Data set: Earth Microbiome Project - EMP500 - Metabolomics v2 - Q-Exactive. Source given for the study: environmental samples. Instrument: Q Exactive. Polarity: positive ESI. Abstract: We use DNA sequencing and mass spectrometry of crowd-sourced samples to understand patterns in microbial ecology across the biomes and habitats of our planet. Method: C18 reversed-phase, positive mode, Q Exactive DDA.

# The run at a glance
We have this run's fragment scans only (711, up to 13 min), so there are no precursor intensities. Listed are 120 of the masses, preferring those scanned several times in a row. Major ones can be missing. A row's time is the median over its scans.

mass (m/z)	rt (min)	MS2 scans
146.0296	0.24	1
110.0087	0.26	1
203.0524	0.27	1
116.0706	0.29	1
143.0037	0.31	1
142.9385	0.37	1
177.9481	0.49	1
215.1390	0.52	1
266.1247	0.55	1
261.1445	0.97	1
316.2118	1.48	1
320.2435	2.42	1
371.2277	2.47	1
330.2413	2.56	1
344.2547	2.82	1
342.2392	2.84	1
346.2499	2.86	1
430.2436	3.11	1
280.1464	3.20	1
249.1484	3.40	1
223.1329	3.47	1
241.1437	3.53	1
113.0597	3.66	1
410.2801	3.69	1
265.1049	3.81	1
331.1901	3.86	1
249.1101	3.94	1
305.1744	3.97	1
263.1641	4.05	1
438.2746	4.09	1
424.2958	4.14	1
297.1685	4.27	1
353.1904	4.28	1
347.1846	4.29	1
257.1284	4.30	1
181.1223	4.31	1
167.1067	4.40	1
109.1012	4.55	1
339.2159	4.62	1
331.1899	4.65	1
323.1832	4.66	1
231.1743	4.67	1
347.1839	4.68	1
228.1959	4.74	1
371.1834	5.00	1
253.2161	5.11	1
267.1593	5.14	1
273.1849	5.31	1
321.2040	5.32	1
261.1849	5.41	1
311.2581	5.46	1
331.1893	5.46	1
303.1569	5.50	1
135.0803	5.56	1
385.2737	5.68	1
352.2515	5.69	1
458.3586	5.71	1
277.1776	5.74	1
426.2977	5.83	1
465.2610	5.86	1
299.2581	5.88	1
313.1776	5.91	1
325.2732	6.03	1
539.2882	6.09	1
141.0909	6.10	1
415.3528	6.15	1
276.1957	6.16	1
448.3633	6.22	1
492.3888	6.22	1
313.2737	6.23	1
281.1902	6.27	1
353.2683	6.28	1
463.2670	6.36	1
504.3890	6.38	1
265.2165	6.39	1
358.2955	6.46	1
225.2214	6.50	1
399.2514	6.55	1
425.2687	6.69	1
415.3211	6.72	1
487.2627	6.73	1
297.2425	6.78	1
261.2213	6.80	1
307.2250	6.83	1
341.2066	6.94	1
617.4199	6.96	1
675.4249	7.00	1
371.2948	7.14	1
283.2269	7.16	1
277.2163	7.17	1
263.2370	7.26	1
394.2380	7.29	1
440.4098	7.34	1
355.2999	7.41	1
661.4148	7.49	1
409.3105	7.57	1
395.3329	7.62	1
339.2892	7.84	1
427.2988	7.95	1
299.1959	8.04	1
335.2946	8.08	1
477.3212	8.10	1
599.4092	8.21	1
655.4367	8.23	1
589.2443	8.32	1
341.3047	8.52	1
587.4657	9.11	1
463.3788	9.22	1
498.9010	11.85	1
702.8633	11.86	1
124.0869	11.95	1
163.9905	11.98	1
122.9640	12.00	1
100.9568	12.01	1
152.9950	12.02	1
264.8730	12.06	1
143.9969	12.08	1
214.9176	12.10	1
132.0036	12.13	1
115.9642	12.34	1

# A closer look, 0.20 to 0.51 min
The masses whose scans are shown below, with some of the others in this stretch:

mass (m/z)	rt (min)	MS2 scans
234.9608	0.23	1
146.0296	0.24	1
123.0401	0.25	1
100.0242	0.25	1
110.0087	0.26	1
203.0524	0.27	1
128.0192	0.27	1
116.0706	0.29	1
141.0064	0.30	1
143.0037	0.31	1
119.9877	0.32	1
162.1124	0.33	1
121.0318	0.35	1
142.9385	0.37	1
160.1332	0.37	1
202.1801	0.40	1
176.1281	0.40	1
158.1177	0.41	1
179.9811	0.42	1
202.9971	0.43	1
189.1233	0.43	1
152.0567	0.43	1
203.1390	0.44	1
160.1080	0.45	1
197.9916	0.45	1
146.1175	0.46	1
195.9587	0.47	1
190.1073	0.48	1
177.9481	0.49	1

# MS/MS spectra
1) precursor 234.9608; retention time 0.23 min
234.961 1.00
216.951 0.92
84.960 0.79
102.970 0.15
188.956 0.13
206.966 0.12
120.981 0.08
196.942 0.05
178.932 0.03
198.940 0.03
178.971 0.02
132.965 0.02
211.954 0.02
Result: Reads as inorganic or metal-containing ion. (p = 0.80)

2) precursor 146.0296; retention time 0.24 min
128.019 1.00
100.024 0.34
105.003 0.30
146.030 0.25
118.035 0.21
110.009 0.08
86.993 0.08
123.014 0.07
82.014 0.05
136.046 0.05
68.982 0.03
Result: Likely magnesium adduct ion: MgC3H8NO4+. (p = 0.95)

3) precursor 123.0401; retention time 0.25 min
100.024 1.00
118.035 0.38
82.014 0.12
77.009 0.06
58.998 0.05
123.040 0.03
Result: Likely magnesium adduct ion: MgC4H7N2O+. (p = 0.89)

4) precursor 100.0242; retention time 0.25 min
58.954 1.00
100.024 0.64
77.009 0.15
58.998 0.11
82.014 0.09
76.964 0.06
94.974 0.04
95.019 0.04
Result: Likely magnesium adduct ion: MgC2H6NO2+. (p = 0.74)

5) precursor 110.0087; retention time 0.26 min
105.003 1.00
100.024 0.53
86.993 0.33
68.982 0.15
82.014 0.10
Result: Likely magnesium adduct ion: MgC3H4NO2+. (p = 0.96)

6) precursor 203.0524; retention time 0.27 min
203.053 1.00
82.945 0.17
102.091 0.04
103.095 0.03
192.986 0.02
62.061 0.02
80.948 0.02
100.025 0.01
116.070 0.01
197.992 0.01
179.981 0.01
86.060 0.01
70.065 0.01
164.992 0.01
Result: Tentative composition C6H12NaO6+. This scan alone may not settle the call.

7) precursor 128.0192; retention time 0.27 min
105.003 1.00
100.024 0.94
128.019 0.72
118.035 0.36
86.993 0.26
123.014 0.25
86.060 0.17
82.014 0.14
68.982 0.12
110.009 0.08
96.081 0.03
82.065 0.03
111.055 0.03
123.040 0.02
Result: Likely magnesium adduct ion: MgC3H6NO3+. (p = 0.73)

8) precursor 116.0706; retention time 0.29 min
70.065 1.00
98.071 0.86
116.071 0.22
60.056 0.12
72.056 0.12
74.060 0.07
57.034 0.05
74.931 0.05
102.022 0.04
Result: [M+H]+ of C5H9NO2; best candidate, uncertain: Proline, O=C(O)C1CCCN1. (p = 0.61). Likely class: Carboxylic acids and derivatives.
Structure candidates for C5H9NO2 [M+H]+, most likely first:
  Proline, O=C(O)C1CCCN1 (0.61)
  3-imino-2-methylbutanoic acid, CC(=N)C(C)C(=O)O (0.05)
  2-(prop-1-enylamino)acetic acid, CC=CNCC(=O)O (0.05)
  not listed (0.29)
Assigned peaks:
  57.034 C3H5O+ (C2H5NO lost)
  70.065 C4H8N+ (CH2O2 lost)
  74.060 C3H8NO+ (C2H2O lost)
  116.071 precursor

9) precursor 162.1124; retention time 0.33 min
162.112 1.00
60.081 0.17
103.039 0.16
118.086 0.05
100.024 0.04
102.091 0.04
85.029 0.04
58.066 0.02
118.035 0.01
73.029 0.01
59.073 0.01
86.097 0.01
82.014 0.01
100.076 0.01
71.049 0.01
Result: Ion formula C7H16NO3+; adduct and structure open. (p = 1.00).
Assigned peaks:
  58.066 C3H8N+
  60.081 C3H10N+
  73.029 C3H5O2+ (C4H11NO lost)
  85.029 C4H5O2+
  86.097 C5H12N+ (C2H4O3 lost)
  102.091 C5H12NO+ (C2H4O2 lost)
  103.039 C4H7O3+ (C3H9N lost)
  118.086 C5H12NO2+ (C2H4O lost)
  162.112 precursor

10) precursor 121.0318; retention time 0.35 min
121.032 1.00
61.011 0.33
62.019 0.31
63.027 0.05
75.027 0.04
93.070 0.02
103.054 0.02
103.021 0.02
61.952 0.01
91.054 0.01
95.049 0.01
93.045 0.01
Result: C4H9O2S+; most likely C4H8O2S as [M+H]+. No structure assigned. (p = 0.96). Likely class: Carboxylic acids and derivatives.
Assigned peaks:
  61.011 C2H5S+ (C2H4O2 lost)
  63.027 C2H7S+ (C2H2O2 lost)
  75.027 C3H7S+ (CH2O2 lost)
  103.021 C4H7OS+ (H2O lost)
  121.032 precursor

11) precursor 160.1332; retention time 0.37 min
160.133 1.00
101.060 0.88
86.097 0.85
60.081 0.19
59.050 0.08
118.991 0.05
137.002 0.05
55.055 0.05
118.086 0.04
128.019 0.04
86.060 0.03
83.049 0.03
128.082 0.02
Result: Ion formula C8H18NO2+; adduct and structure open. (p = 1.00).
Assigned peaks:
  55.055 C4H7+
  59.050 C3H7O+
  60.081 C3H10N+
  86.097 C5H12N+ (C3H6O2 lost)
  101.060 C5H9O2+ (C3H9N lost)
  118.086 C5H12NO2+ (C3H6 lost)
  160.133 precursor

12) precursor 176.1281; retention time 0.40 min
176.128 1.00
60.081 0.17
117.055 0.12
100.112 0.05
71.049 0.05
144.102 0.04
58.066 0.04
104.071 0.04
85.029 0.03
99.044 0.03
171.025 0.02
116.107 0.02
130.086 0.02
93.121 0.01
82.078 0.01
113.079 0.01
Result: Ion formula C8H18NO3+; adduct and structure open. (p = 1.00).
Assigned peaks:
  58.066 C3H8N+
  60.081 C3H10N+
  71.049 C4H7O+
  85.029 C4H5O2+
  99.044 C5H7O2+
  100.112 C6H14N+ (C2H4O3 lost)
  104.071 C4H10NO2+ (C4H8O lost)
  116.107 C6H14NO+ (C2H4O2 lost)
  117.055 C5H9O3+ (C3H9N lost)
  130.086 C6H12NO2+ (C2H6O lost)
  144.102 C7H14NO2+ (CH4O lost)
  176.128 precursor

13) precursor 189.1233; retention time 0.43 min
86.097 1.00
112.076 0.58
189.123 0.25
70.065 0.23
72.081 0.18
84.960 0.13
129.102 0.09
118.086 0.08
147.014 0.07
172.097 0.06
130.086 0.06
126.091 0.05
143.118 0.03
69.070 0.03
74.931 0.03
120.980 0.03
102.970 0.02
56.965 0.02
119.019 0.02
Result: C8H17N2O3+; most likely C8H16N2O3 as [M+H]+. No structure assigned. (p = 0.89). Likely class: Carboxylic acids and derivatives.
Assigned peaks:
  70.065 C4H8N+
  72.081 C4H10N+
  86.097 C5H12N+
  112.076 C6H10NO+ (C2H7NO2 lost)
  118.086 C5H12NO2+ (C3H5NO lost)
  126.091 C7H12NO+ (CH5NO2 lost)
  129.102 C6H13N2O+ (C2H4O2 lost)
  130.086 C6H12NO2+ (C2H5NO lost)
  172.097 C8H14NO3+ (NH3 lost)
  189.123 precursor

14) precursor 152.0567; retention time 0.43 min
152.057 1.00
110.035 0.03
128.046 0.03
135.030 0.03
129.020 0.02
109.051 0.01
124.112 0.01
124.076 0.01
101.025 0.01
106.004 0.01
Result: Ion formula C5H6N5O+; adduct and structure open. (p = 1.00).
Assigned peaks:
  106.004 C4N3O+ (CH6N2 lost)
  109.051 C4H5N4+ (HNCO lost)
  110.035 C4H4N3O+ (CH2N2 lost)
  135.030 C5H3N4O+ (NH3 lost)
  152.057 precursor

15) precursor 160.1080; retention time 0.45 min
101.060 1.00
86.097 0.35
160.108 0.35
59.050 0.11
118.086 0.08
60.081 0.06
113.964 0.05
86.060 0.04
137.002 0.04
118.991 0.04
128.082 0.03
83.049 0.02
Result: C6H14N3O2+; most likely C6H13N3O2 as [M+H]+. No structure assigned. (p = 0.94). Likely class: Carboxylic acids and derivatives.
Structure candidates for C6H13N3O2 [M+H]+, most likely first:
  Guanidinobutyric acid methyl ester, COC(=O)CCCNC(=N)N (0.47)
  not listed (0.53)
Assigned peaks:
  59.050 C3H7O+
  60.081 C3H10N+
  86.060 C4H8NO+ (C2H6N2O lost)
  86.097 C5H12N+ (CH2N2O2 lost)
  101.060 C5H9O2+ (CH5N3 lost)
  118.086 C5H12NO2+ (CH2N2 lost)
  160.108 precursor

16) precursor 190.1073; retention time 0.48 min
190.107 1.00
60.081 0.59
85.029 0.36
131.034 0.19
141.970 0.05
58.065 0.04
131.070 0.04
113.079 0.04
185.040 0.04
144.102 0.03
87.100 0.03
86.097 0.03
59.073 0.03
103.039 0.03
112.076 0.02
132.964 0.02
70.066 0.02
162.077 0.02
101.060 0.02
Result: Ion formula C8H16NO4+; adduct and structure open. (p = 1.00).
Assigned peaks:
  58.065 C3H8N+
  60.081 C3H10N+
  85.029 C4H5O2+
  86.097 C5H12N+
  103.039 C4H7O3+ (C4H9NO lost)
  112.076 C6H10NO+ (C2H6O3 lost)
  131.034 C5H7O4+ (C3H9N lost)
  131.070 C6H11O3+ (C2H5NO lost)
  144.102 C7H14NO2+ (CH2O2 lost)
  190.107 precursor

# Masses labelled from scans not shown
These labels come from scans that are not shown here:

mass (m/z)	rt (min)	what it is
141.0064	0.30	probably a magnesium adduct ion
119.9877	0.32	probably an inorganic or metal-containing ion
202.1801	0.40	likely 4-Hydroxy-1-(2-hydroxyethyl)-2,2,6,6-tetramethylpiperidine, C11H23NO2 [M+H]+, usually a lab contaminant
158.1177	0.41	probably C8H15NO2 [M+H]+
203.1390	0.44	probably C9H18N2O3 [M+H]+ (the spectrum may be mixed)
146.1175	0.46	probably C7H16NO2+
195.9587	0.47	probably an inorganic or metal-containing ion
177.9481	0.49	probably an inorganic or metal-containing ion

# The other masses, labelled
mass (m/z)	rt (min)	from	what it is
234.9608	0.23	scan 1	probably an inorganic or metal-containing ion
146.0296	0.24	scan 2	probably a magnesium adduct ion
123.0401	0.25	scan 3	probably a magnesium adduct ion
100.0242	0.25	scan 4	probably a magnesium adduct ion
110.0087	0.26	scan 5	probably a magnesium adduct ion
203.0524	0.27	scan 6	tentatively C6H12NaO6+
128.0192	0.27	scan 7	probably a magnesium adduct ion
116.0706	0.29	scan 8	tentatively Proline, C5H9NO2 [M+H]+
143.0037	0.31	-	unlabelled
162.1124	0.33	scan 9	C7H16NO3+
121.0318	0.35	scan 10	probably C4H8O2S [M+H]+
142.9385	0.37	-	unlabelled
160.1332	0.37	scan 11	C8H18NO2+
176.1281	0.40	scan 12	C8H18NO3+
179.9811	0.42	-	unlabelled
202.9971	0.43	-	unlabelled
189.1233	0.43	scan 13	probably C8H16N2O3 [M+H]+
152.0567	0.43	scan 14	C5H6N5O+
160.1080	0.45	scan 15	probably C6H13N3O2 [M+H]+
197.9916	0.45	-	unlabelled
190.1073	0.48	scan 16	C8H16NO4+